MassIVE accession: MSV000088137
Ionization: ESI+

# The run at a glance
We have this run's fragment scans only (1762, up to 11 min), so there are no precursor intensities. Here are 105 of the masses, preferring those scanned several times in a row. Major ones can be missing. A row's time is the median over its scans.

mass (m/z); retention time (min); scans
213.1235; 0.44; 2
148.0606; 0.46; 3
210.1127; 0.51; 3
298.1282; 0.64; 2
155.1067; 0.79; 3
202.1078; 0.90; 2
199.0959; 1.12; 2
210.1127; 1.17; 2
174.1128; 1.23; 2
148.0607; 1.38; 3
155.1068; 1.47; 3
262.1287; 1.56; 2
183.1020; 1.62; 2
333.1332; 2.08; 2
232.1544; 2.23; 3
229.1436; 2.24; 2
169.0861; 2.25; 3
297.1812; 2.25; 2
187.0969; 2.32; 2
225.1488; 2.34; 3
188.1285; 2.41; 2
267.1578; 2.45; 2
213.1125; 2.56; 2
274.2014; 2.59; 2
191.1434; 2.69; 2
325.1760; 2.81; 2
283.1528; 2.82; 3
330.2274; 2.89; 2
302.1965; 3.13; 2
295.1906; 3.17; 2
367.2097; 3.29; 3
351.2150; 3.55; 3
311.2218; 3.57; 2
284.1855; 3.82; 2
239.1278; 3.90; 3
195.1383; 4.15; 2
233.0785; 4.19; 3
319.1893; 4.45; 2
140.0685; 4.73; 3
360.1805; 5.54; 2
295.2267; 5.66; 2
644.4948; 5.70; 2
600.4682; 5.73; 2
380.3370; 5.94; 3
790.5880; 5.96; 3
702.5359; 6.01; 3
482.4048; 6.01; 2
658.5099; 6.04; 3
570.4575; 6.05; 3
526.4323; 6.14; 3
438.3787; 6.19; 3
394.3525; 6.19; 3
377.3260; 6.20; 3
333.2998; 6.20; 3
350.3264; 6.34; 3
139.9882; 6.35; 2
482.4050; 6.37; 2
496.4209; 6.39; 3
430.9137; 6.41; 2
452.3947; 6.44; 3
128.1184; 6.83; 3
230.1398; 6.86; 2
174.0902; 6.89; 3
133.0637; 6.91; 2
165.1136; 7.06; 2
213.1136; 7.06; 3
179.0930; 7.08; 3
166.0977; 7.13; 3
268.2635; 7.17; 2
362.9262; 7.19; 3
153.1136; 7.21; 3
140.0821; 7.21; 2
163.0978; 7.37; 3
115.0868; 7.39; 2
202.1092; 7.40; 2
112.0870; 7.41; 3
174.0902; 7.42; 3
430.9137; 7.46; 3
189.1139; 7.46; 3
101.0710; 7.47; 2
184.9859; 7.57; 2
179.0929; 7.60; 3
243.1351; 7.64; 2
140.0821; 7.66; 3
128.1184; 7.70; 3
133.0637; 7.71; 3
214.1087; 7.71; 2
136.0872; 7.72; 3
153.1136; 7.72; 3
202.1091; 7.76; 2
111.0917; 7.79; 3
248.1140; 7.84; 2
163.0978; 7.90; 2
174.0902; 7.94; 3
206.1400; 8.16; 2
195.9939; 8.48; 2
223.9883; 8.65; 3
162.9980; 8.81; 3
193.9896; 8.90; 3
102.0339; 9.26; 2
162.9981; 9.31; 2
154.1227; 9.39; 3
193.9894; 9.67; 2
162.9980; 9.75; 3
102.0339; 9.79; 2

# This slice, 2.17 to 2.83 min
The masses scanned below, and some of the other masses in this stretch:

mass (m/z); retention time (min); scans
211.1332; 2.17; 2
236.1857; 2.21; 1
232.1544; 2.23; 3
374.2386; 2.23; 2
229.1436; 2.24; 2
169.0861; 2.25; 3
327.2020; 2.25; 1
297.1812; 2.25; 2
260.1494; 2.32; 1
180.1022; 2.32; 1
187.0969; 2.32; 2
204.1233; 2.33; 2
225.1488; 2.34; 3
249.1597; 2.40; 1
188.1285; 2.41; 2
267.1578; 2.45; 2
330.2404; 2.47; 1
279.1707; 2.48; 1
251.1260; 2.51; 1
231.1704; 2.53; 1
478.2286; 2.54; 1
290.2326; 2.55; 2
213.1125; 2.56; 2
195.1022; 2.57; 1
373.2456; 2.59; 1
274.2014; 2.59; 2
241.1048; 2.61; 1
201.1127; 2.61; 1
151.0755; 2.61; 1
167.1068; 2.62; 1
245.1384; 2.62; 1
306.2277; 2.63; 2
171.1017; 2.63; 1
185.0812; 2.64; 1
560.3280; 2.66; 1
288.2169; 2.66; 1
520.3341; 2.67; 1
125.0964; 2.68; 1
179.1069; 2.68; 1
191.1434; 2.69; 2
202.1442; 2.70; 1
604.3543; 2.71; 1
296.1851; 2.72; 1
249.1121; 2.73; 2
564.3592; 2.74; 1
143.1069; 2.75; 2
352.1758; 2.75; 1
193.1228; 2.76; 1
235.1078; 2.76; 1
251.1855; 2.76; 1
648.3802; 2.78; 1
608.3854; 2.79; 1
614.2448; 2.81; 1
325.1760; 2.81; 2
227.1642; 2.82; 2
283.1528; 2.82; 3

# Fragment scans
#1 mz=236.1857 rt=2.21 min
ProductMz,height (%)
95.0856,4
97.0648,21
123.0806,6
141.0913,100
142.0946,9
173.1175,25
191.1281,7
Ion C11H26NO4+, likely [M+NH4]+ of C11H22O4; structure open.
Peaks: 191.1281 C9H19O4+ (C2H7N lost); 173.1175 C9H17O3+; 141.0913 C8H13O2+; 123.0806 C8H11O+; 97.0648 C6H9O+; 95.0856 C7H11+

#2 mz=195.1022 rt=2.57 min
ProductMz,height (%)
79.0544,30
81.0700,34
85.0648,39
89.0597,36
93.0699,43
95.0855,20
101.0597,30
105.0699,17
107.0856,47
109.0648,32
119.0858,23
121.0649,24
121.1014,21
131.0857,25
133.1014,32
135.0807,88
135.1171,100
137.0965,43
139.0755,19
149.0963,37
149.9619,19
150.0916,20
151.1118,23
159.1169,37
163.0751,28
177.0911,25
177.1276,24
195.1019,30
Ion C11H15O3+, likely [M+H]+ of C11H14O3; structure open.
Peaks: 195.1019 C11H15O3+ (precursor); 177.0911 C11H13O2+ (H2O lost); 163.0751 C10H11O2+ (CH4O lost); 151.1118 C10H15O+ (CO2 lost); 149.0963 C10H13O+ (CH2O2 lost); 139.0755 C8H11O2+ (C3H4O lost); 137.0965 C9H13O+ (C2H2O2 lost); 135.0807 C9H11O+ (C2H4O2 lost); 133.1014 C10H13+ (CH2O3 lost); 131.0857 C10H11+ (CH2O2 + H2O lost); 121.1014 C9H13+ (C2H2O3 lost); 121.0649 C8H9O+ (C3H6O2 lost); 119.0858 C9H11+ (C2H4O3 lost); 109.0648 C7H9O+ (C4H6O2 lost); 107.0856 C8H11+ (C3H4O3 lost); 105.0699 C8H9+ (C3H6O3 lost); 101.0597 C5H9O2+ (C6H6O lost); 95.0855 C7H11+; 93.0699 C7H9+; 85.0648 C5H9O+; 81.0700 C6H9+; 79.0544 C6H7+

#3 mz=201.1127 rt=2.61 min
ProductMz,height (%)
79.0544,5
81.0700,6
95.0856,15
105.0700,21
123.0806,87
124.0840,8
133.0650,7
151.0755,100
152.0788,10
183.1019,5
Ion C10H17O4+, likely [M+H]+ of C10H16O4; structure open.
Candidates for C10H16O4 [M+H]+, with the chance of each: 0.13 COC(=O)C1C(CC=O)CC(O)C1C; 0.05 COC(=O)C1CC2CCC1C(O)C2O; 0.04 2-(4-methoxycarbonylcyclohexyl)acetic acid, COC(=O)C1CCC(CC(=O)O)CC1; 0.03 methyl 5-(5-oxooxolan-2-yl)pentanoate, COC(=O)CCCCC1CCC(=O)O1; 0.75 none of these
Peaks: 183.1019 C10H15O3+ (H2O lost); 151.0755 C9H11O2+; 133.0650 C9H9O+; 123.0806 C8H11O+ (C2H6O3 lost); 105.0700 C8H9+; 95.0856 C7H11+; 81.0700 C6H9+; 79.0544 C6H7+

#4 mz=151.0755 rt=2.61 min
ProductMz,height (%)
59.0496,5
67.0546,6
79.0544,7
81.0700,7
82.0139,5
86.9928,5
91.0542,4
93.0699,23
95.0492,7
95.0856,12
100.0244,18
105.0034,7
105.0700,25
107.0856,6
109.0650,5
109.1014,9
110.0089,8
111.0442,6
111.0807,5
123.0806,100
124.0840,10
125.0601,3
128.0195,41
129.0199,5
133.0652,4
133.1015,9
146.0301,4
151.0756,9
Composition C9H11O2+; not identified further.
Peaks: 151.0756 C9H11O2+ (precursor); 123.0806 C8H11O+ (CO lost); 111.0442 C6H7O2+ (C3H4 lost); 109.0650 C7H9O+ (C2H2O lost); 107.0856 C8H11+ (CO2 lost); 105.0700 C8H9+ (CH2O2 lost); 95.0856 C7H11+ (C2O2 lost); 95.0492 C6H7O+ (C3H4O lost); 93.0699 C7H9+ (C2H2O2 lost); 91.0542 C7H7+ (C2H4O2 lost); 81.0700 C6H9+ (C3H2O2 lost); 79.0544 C6H7+ (C3H4O2 lost); 67.0546 C5H7+ (C4H4O2 lost); 59.0496 C3H7O+ (C6H4O lost)

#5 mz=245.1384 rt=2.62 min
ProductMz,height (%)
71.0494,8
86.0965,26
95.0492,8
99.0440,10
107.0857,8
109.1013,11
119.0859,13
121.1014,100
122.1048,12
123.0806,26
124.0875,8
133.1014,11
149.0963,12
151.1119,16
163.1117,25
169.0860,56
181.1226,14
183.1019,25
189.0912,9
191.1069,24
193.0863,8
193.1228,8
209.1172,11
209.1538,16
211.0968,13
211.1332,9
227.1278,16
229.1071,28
C12H21O5+ fits the precursor's mass; [M+H]+ of C12H20O5. Structure not assigned.
Peaks: 229.1071 C11H17O5+ (CH4 lost); 227.1278 C12H19O4+ (H2O lost); 211.0968 C11H15O4+; 209.1172 C12H17O3+ (2 H2O lost); 193.0863 C11H13O3+; 191.1069 C12H15O2+ (3 H2O lost); 183.1019 C10H15O3+ (C2H6O2 lost); 181.1226 C11H17O2+ (CH2O2 + H2O lost); 169.0860 C9H13O3+ (C3H8O2 lost); 163.1117 C11H15O+; 151.1119 C10H15O+ (C2H6O4 lost); 149.0963 C10H13O+; 133.1014 C10H13+; 123.0806 C8H11O+; 121.1014 C9H13+; 119.0859 C9H11+; 109.1013 C8H13+; 107.0857 C8H11+; 99.0440 C5H7O2+; 95.0492 C6H7O+; 71.0494 C4H7O+

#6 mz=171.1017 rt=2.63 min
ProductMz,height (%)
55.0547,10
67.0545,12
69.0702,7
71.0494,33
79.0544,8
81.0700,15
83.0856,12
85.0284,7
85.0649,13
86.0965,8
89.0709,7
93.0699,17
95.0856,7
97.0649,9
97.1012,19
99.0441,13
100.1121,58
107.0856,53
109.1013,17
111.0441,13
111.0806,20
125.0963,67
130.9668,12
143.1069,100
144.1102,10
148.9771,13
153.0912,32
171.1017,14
Ion C9H15O3+, likely [M+H]+ of C9H14O3; structure open.
Peaks: 171.1017 C9H15O3+ (precursor); 153.0912 C9H13O2+ (H2O lost); 143.1069 C8H15O2+ (CO lost); 125.0963 C8H13O+ (CH2O2 lost); 111.0806 C7H11O+ (C2H4O2 lost); 111.0441 C6H7O2+ (C3H8O lost); 109.1013 C8H13+ (CH2O3 lost); 107.0856 C8H11+ (CH2O2 + H2O lost); 99.0441 C5H7O2+ (C4H8O lost); 97.1012 C7H13+ (C2H2O3 lost); 97.0649 C6H9O+ (C3H6O2 lost); 95.0856 C7H11+ (C2H4O3 lost); 93.0699 C7H9+ (C2H6O3 lost); 85.0649 C5H9O+ (C4H6O2 lost); 85.0284 C4H5O2+ (C5H10O lost); 83.0856 C6H11+ (C3H4O3 lost); 81.0700 C6H9+ (C3H6O3 lost); 79.0544 C6H7+ (C3H8O3 lost); 71.0494 C4H7O+; 69.0702 C5H9+; 67.0545 C5H7+; 55.0547 C4H7+

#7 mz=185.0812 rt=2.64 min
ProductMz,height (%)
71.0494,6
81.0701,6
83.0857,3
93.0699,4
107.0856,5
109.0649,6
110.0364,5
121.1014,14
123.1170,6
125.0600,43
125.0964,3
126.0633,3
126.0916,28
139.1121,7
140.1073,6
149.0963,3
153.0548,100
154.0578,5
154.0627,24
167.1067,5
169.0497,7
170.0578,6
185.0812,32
Ion C9H13O4+, likely [M+H]+ of C9H12O4; structure open.
Candidates for C9H12O4 [M+H]+, with the chance of each: 0.20 2,4,5-trimethoxyphenol, COc1cc(OC)c(OC)cc1O; 0.08 3,4,5-Trimethoxyphenol, COc1cc(O)cc(OC)c1OC; 0.72 none of these
Peaks: 185.0812 C9H13O4+ (precursor); 169.0497 C8H9O4+ (CH4 lost); 154.0627 C8H10O3+•; 153.0548 C8H9O3+ (CH4O lost); 125.0600 C7H9O2+ (C2H4O2 lost); 109.0649 C7H9O+ (C2H4O3 lost); 107.0856 C8H11+ (CH2O4 lost); 81.0701 C6H9+; 71.0494 C4H7O+

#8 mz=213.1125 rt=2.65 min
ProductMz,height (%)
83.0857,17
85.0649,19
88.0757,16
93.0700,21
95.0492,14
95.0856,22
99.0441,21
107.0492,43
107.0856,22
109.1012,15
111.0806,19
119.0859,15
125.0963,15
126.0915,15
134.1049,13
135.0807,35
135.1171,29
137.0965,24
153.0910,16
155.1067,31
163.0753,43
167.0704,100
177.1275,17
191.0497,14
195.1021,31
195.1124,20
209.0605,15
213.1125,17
Composition C11H17O4+; not identified further.
Peaks: 213.1125 C11H17O4+ (precursor); 195.1021 C11H15O3+ (H2O lost); 167.0704 C9H11O3+ (C2H6O lost); 163.0753 C10H11O2+; 155.1067 C9H15O2+ (C2H2O2 lost); 153.0910 C9H13O2+ (C2H4O2 lost); 137.0965 C9H13O+ (C2H4O3 lost); 135.1171 C10H15+ (CH2O4 lost); 135.0807 C9H11O+ (C2H6O3 lost); 125.0963 C8H13O+ (C3H4O3 lost); 119.0859 C9H11+ (C2H6O4 lost); 111.0806 C7H11O+; 109.1012 C8H13+; 107.0856 C8H11+; 107.0492 C7H7O+; 99.0441 C5H7O2+; 95.0856 C7H11+; 95.0492 C6H7O+; 93.0700 C7H9+; 85.0649 C5H9O+; 83.0857 C6H11+

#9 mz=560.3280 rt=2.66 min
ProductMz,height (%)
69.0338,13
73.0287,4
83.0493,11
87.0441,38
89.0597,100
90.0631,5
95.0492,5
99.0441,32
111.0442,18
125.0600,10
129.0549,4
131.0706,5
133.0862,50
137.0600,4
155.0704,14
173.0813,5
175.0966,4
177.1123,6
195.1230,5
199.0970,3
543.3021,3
Ion C24H50NO13+, likely [M+NH4]+ of C24H46O13; structure open.
Peaks: 195.1230 C8H19O5+; 177.1123 C8H17O4+; 173.0813 C8H13O4+; 155.0704 C8H11O3+; 137.0600 C8H9O2+; 133.0862 C6H13O3+; 131.0706 C6H11O3+; 125.0600 C7H9O2+; 111.0442 C6H7O2+; 99.0441 C5H7O2+; 95.0492 C6H7O+; 89.0597 C4H9O2+; 87.0441 C4H7O2+; 83.0493 C5H7O+; 73.0287 C3H5O2+; 69.0338 C4H5O+

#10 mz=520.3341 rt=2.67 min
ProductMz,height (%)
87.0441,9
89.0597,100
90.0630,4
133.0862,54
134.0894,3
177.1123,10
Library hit: undecaethylene glycol; C22H46O12; [M+NH4]+; OCCOCCOCCOCCOCCOCCOCCOCCOCCOCCOCCO. A positional isomer or stereoisomer could give the same spectrum. Class: Organic oxygen compounds / Organooxygen compounds.
Peaks: 177.1123 C8H17O4+; 133.0862 C6H13O3+; 89.0597 C4H9O2+; 87.0441 C4H7O2+

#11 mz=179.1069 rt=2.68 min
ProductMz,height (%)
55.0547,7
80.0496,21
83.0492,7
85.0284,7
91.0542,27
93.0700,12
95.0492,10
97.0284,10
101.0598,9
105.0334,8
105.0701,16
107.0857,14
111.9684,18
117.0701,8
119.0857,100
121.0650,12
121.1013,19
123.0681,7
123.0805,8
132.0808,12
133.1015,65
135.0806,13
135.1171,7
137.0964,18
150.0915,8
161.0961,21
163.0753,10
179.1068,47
Composition C11H15O2+; not identified further.
Peaks: 179.1068 C11H15O2+ (precursor); 163.0753 C10H11O2+ (CH4 lost); 161.0961 C11H13O+ (H2O lost); 137.0964 C9H13O+ (C2H2O lost); 135.1171 C10H15+ (CO2 lost); 135.0806 C9H11O+ (C2H4O lost); 133.1015 C10H13+ (CH2O2 lost); 123.0805 C8H11O+ (C3H4O lost); 121.1013 C9H13+ (C2H2O2 lost); 121.0650 C8H9O+ (C3H6O lost); 119.0857 C9H11+ (C2H4O2 lost); 117.0701 C9H9+ (C2H6O2 lost); 107.0857 C8H11+ (C3H4O2 lost); 105.0701 C8H9+ (C3H6O2 lost); 105.0334 C7H5O+ (C4H10O lost); 101.0598 C5H9O2+ (C6H6 lost); 97.0284 C5H5O2+ (C6H10 lost); 95.0492 C6H7O+ (C5H8O lost); 93.0700 C7H9+ (C4H6O2 lost); 91.0542 C7H7+ (C4H8O2 lost); 85.0284 C4H5O2+ (C7H10 lost); 83.0492 C5H7O+ (C6H8O lost); 55.0547 C4H7+

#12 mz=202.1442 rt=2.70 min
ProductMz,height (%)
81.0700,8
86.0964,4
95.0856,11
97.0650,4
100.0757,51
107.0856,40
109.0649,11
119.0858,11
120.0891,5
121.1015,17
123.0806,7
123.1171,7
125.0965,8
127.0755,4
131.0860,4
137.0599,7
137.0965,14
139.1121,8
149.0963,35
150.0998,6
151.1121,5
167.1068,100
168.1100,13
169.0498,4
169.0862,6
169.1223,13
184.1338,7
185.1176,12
Composition C10H20NO3+; not identified further.
Peaks: 185.1176 C10H17O3+ (NH3 lost); 184.1338 C10H18NO2+ (H2O lost); 167.1068 C10H15O2+ (H2O + NH3 lost); 149.0963 C10H13O+ (2 H2O + NH3 lost); 139.1121 C9H15O+ (CH5NO2 lost); 137.0965 C9H13O+; 131.0860 C10H11+; 127.0755 C7H11O2+ (C3H9NO lost); 125.0965 C8H13O+ (C2H7NO2 lost); 123.1171 C9H15+ (CH5NO3 lost); 123.0806 C8H11O+; 121.1015 C9H13+; 119.0858 C9H11+; 109.0649 C7H9O+; 107.0856 C8H11+; 97.0650 C6H9O+; 95.0856 C7H11+; 81.0700 C6H9+

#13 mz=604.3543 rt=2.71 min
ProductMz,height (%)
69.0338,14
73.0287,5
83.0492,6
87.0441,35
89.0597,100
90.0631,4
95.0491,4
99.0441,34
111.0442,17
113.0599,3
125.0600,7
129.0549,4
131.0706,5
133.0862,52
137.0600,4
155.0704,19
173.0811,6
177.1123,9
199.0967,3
Ion C26H54NO14+, likely [M+NH4]+ of C26H50O14; structure open.
Peaks: 177.1123 C8H17O4+; 173.0811 C8H13O4+; 155.0704 C8H11O3+; 137.0600 C8H9O2+; 133.0862 C6H13O3+; 131.0706 C6H11O3+; 125.0600 C7H9O2+; 111.0442 C6H7O2+; 99.0441 C5H7O2+; 89.0597 C4H9O2+; 87.0441 C4H7O2+; 83.0492 C5H7O+; 73.0287 C3H5O2+; 69.0338 C4H5O+

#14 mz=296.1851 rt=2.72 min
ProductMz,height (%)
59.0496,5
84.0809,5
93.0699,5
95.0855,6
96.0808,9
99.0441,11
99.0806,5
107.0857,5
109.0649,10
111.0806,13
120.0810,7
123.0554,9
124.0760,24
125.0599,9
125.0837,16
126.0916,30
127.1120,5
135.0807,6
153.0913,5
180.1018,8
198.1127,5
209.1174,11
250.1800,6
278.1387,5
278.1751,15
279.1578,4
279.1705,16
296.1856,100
Composition C16H26NO4+; not identified further.
Peaks: 296.1856 C16H26NO4+ (precursor); 278.1751 C16H24NO3+ (H2O lost); 250.1800 C15H24NO2+ (CH2O2 lost); 209.1174 C12H17O3+ (C4H9NO lost); 198.1127 C10H16NO3+ (C6H10O lost); 180.1018 C10H14NO2+; 153.0913 C9H13O2+; 135.0807 C9H11O+; 127.1120 C8H15O+; 126.0916 C7H12NO+; 125.0599 C7H9O2+; 124.0760 C7H10NO+; 120.0810 C8H10N+; 111.0806 C7H11O+; 109.0649 C7H9O+; 107.0857 C8H11+; 99.0806 C6H11O+; 99.0441 C5H7O2+; 96.0808 C6H10N+; 95.0855 C7H11+; 93.0699 C7H9+; 84.0809 C5H10N+; 59.0496 C3H7O+

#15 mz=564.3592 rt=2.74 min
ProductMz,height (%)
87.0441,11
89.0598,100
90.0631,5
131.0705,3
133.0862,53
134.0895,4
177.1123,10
C24H50O13, seen as [M+NH4]+. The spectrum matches dodecaethylene glycol, OCCOCCOCCOCCOCCOCCOCCOCCOCCOCCOCCOCCO (MSI level 2).
Peaks: 177.1123 C8H17O4+; 133.0862 C6H13O3+; 131.0705 C6H11O3+; 89.0598 C4H9O2+; 87.0441 C4H7O2+

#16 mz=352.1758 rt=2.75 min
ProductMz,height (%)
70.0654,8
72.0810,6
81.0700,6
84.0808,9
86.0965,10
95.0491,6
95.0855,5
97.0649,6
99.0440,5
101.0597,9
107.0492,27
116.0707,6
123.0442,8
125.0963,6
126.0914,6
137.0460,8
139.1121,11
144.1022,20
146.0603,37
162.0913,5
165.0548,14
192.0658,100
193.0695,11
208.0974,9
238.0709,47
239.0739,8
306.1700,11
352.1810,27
Ion C18H26NO6+, likely [M+H]+ of C18H25NO6; structure open. Likely class: Carboxylic acids and derivatives.
Peaks: 306.1700 C17H24NO4+ (CH2O2 lost); 238.0709 C11H12NO5+; 208.0974 C11H14NO3+; 192.0658 C10H10NO3+; 165.0548 C9H9O3+; 162.0913 C10H12NO+; 146.0603 C9H8NO+; 144.1022 C7H14NO2+; 139.1121 C9H15O+; 126.0914 C7H12NO+; 125.0963 C8H13O+; 123.0442 C7H7O2+; 116.0707 C5H10NO2+; 107.0492 C7H7O+; 101.0597 C5H9O2+; 99.0440 C5H7O2+; 97.0649 C6H9O+; 95.0855 C7H11+; 95.0491 C6H7O+; 86.0965 C5H12N+; 84.0808 C5H10N+; 81.0700 C6H9+; 72.0810 C4H10N+; 70.0654 C4H8N+

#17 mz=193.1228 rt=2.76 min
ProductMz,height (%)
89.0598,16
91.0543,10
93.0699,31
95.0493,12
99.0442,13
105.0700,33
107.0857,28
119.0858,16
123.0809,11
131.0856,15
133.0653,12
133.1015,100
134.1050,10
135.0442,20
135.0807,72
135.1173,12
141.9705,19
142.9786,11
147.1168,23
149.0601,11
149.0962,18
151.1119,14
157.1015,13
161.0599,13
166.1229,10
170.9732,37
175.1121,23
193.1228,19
Composition C12H17O2+; not identified further.
Peaks: 193.1228 C12H17O2+ (precursor); 175.1121 C12H15O+ (H2O lost); 157.1015 C12H13+ (2 H2O lost); 151.1119 C10H15O+ (C2H2O lost); 149.0962 C10H13O+ (C2H4O lost); 149.0601 C9H9O2+ (C3H8 lost); 147.1168 C11H15+ (CH2O2 lost); 135.1173 C10H15+ (C2H2O2 lost); 135.0807 C9H11O+ (C3H6O lost); 135.0442 C8H7O2+ (C4H10 lost); 133.1015 C10H13+ (C2H4O2 lost); 133.0653 C9H9O+ (C3H8O lost); 131.0856 C10H11+ (C2H6O2 lost); 123.0809 C8H11O+ (C4H6O lost); 119.0858 C9H11+ (C3H6O2 lost); 107.0857 C8H11+ (C4H6O2 lost); 105.0700 C8H9+ (C4H8O2 lost); 99.0442 C5H7O2+ (C7H10 lost); 95.0493 C6H7O+ (C6H10O lost); 93.0699 C7H9+; 91.0543 C7H7+

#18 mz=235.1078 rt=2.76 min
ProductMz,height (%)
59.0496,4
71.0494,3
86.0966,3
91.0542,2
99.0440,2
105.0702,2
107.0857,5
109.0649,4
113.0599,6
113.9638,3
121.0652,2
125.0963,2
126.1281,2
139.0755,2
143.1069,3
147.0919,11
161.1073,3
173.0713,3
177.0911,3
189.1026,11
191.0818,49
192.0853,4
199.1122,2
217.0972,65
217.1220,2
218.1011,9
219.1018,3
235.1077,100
Composition C12H15N2O3+; not identified further.
Peaks: 235.1077 C12H15N2O3+ (precursor); 217.0972 C12H13N2O2+ (H2O lost); 191.0818 C10H11N2O2+ (C2H4O lost); 189.1026 C11H13N2O+ (CH2O2 lost); 177.0911 C11H13O2+ (CH2N2O lost); 173.0713 C10H9N2O+ (C2H6O2 lost); 161.1073 C10H13N2+ (C2H2O3 lost); 147.0919 C9H11N2+ (C3H4O3 lost); 113.0599 C6H9O2+; 109.0649 C7H9O+; 107.0857 C8H11+; 71.0494 C4H7O+; 59.0496 C3H7O+

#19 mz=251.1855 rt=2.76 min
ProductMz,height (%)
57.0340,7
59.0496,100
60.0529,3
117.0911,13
Ion C12H27O5+, likely [M+H]+ of C12H26O5; structure open. Likely class: Organooxygen compounds.
Candidates for C12H26O5 [M+H]+, with the chance of each: 0.48 Tetrapropylene glycol, CC(O)COC(C)COC(C)COC(C)CO; 0.05 CC(O)COCC(C)OC(C)COCC(C)O; 0.04 1-[2-[2-(2-hydroxypropoxy)propoxy]propoxy]propan-2-ol, CC(O)COCC(C)OCC(C)OCC(C)O; 0.04 CC(O)COC(C)COCC(C)OCC(C)O; 0.39 none of these
Peaks: 117.0911 C6H13O2+; 59.0496 C3H7O+; 57.0340 C3H5O+

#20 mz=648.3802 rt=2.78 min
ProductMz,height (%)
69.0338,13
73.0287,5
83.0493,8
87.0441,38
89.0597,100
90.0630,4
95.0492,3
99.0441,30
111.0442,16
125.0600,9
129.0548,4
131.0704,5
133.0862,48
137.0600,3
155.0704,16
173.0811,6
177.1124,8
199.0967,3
Ion C28H58NO15+, likely [M+NH4]+ of C28H54O15; structure open.
Candidates for C28H54O15 [M+NH4]+, with the chance of each: 0.14 OCCOCCOCCOCCOCCOCCOC1COC2C(OCCOCCOCCOCCOCCO)COC12 (in silico); 0.86 none of these
Peaks: 177.1124 C8H17O4+; 173.0811 C8H13O4+; 155.0704 C8H11O3+; 133.0862 C6H13O3+; 131.0704 C6H11O3+; 125.0600 C7H9O2+; 111.0442 C6H7O2+; 99.0441 C5H7O2+; 89.0597 C4H9O2+; 87.0441 C4H7O2+; 83.0493 C5H7O+; 73.0287 C3H5O2+; 69.0338 C4H5O+

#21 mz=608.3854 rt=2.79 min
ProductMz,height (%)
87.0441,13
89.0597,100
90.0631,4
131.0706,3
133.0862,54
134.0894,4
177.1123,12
Formula C26H54O14, ion [M+NH4]+. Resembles HO-PEG13-OH (OCCOCCOCCOCCOCCOCCOCCOCCOCCOCCOCCOCCOCCO) but not peak for peak; possibly an isomer.
Peaks: 177.1123 C8H17O4+; 133.0862 C6H13O3+; 89.0597 C4H9O2+; 87.0441 C4H7O2+

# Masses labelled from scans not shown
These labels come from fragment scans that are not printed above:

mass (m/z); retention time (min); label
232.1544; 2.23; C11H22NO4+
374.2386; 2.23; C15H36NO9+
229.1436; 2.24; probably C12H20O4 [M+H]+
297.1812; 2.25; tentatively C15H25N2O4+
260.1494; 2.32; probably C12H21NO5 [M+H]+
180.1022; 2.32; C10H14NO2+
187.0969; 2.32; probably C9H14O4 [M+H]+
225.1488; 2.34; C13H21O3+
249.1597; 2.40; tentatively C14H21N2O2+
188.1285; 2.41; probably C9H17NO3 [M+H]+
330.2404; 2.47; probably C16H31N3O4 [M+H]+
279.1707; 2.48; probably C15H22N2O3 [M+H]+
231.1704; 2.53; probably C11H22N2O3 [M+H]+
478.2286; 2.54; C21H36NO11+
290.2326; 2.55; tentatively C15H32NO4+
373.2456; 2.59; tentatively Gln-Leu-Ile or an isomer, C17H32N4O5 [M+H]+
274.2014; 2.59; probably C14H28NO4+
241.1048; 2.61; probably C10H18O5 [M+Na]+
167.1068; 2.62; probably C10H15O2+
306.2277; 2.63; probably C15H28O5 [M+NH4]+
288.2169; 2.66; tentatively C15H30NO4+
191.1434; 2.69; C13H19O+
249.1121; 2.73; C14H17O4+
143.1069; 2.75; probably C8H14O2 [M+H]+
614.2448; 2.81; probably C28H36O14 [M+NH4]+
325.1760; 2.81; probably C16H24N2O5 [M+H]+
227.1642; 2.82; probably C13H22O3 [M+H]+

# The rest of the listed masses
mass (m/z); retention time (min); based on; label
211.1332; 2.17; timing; probably [M+H-H2O]+ of the molecule that gives 229.1436 (C12H20O4)
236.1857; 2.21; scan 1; probably C11H22O4 [M+NH4]+
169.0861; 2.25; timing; probably [M+H-H2O]+ of the molecule that gives 187.0969 (C9H14O4)
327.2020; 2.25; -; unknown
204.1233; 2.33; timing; probably [M+NH4]+ of the molecule that gives 187.0969 (C9H14O4)
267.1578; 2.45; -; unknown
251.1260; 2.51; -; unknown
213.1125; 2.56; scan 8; C11H17O4+
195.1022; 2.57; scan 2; probably C11H14O3 [M+H]+
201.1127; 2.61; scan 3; probably C10H16O4 [M+H]+
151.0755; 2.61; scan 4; C9H11O2+
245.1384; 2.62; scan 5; probably C12H20O5 [M+H]+
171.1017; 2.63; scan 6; probably C9H14O3 [M+H]+
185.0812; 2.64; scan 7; probably C9H12O4 [M+H]+
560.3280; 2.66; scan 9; probably C24H46O13 [M+NH4]+, in a PEG-type series, so probably a contaminant
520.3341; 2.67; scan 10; putatively undecaethylene glycol, C22H46O12 [M+NH4]+, usually a lab contaminant
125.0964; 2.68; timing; probably [M+H-H2O]+ of the molecule that gives 143.1069 (C8H14O2)
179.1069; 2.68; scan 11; C11H15O2+
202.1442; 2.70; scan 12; C10H20NO3+
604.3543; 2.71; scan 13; probably C26H50O14 [M+NH4]+, in a PEG-type series, so probably a contaminant
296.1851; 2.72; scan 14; C16H26NO4+
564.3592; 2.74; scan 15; putatively dodecaethylene glycol, C24H50O13 [M+NH4]+, usually a lab contaminant
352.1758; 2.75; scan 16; probably C18H25NO6 [M+H]+
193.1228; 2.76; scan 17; C12H17O2+
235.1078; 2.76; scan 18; C12H15N2O3+
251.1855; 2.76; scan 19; probably C12H26O5 [M+H]+
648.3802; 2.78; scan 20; probably C28H54O15 [M+NH4]+, in a PEG-type series, so probably a contaminant
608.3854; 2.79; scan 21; tentatively HO-PEG13-OH or an isomer, C26H54O14 [M+NH4]+, usually a lab contaminant
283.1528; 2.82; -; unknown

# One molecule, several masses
- At 2.24 min, 2 masses probably come from one molecule, C12H20O4: 229.1436 [M+H]+ and 211.1332 [M+H-H2O]+.
- At 2.32 min, 3 masses probably come from one molecule, C9H14O4: 187.0969 [M+H]+, 204.1233 [M+NH4]+ and 169.0861 [M+H-H2O]+.
- At 2.75 min, 2 masses probably come from one molecule, C8H14O2: 143.1069 [M+H]+ and 125.0964 [M+H-H2O]+.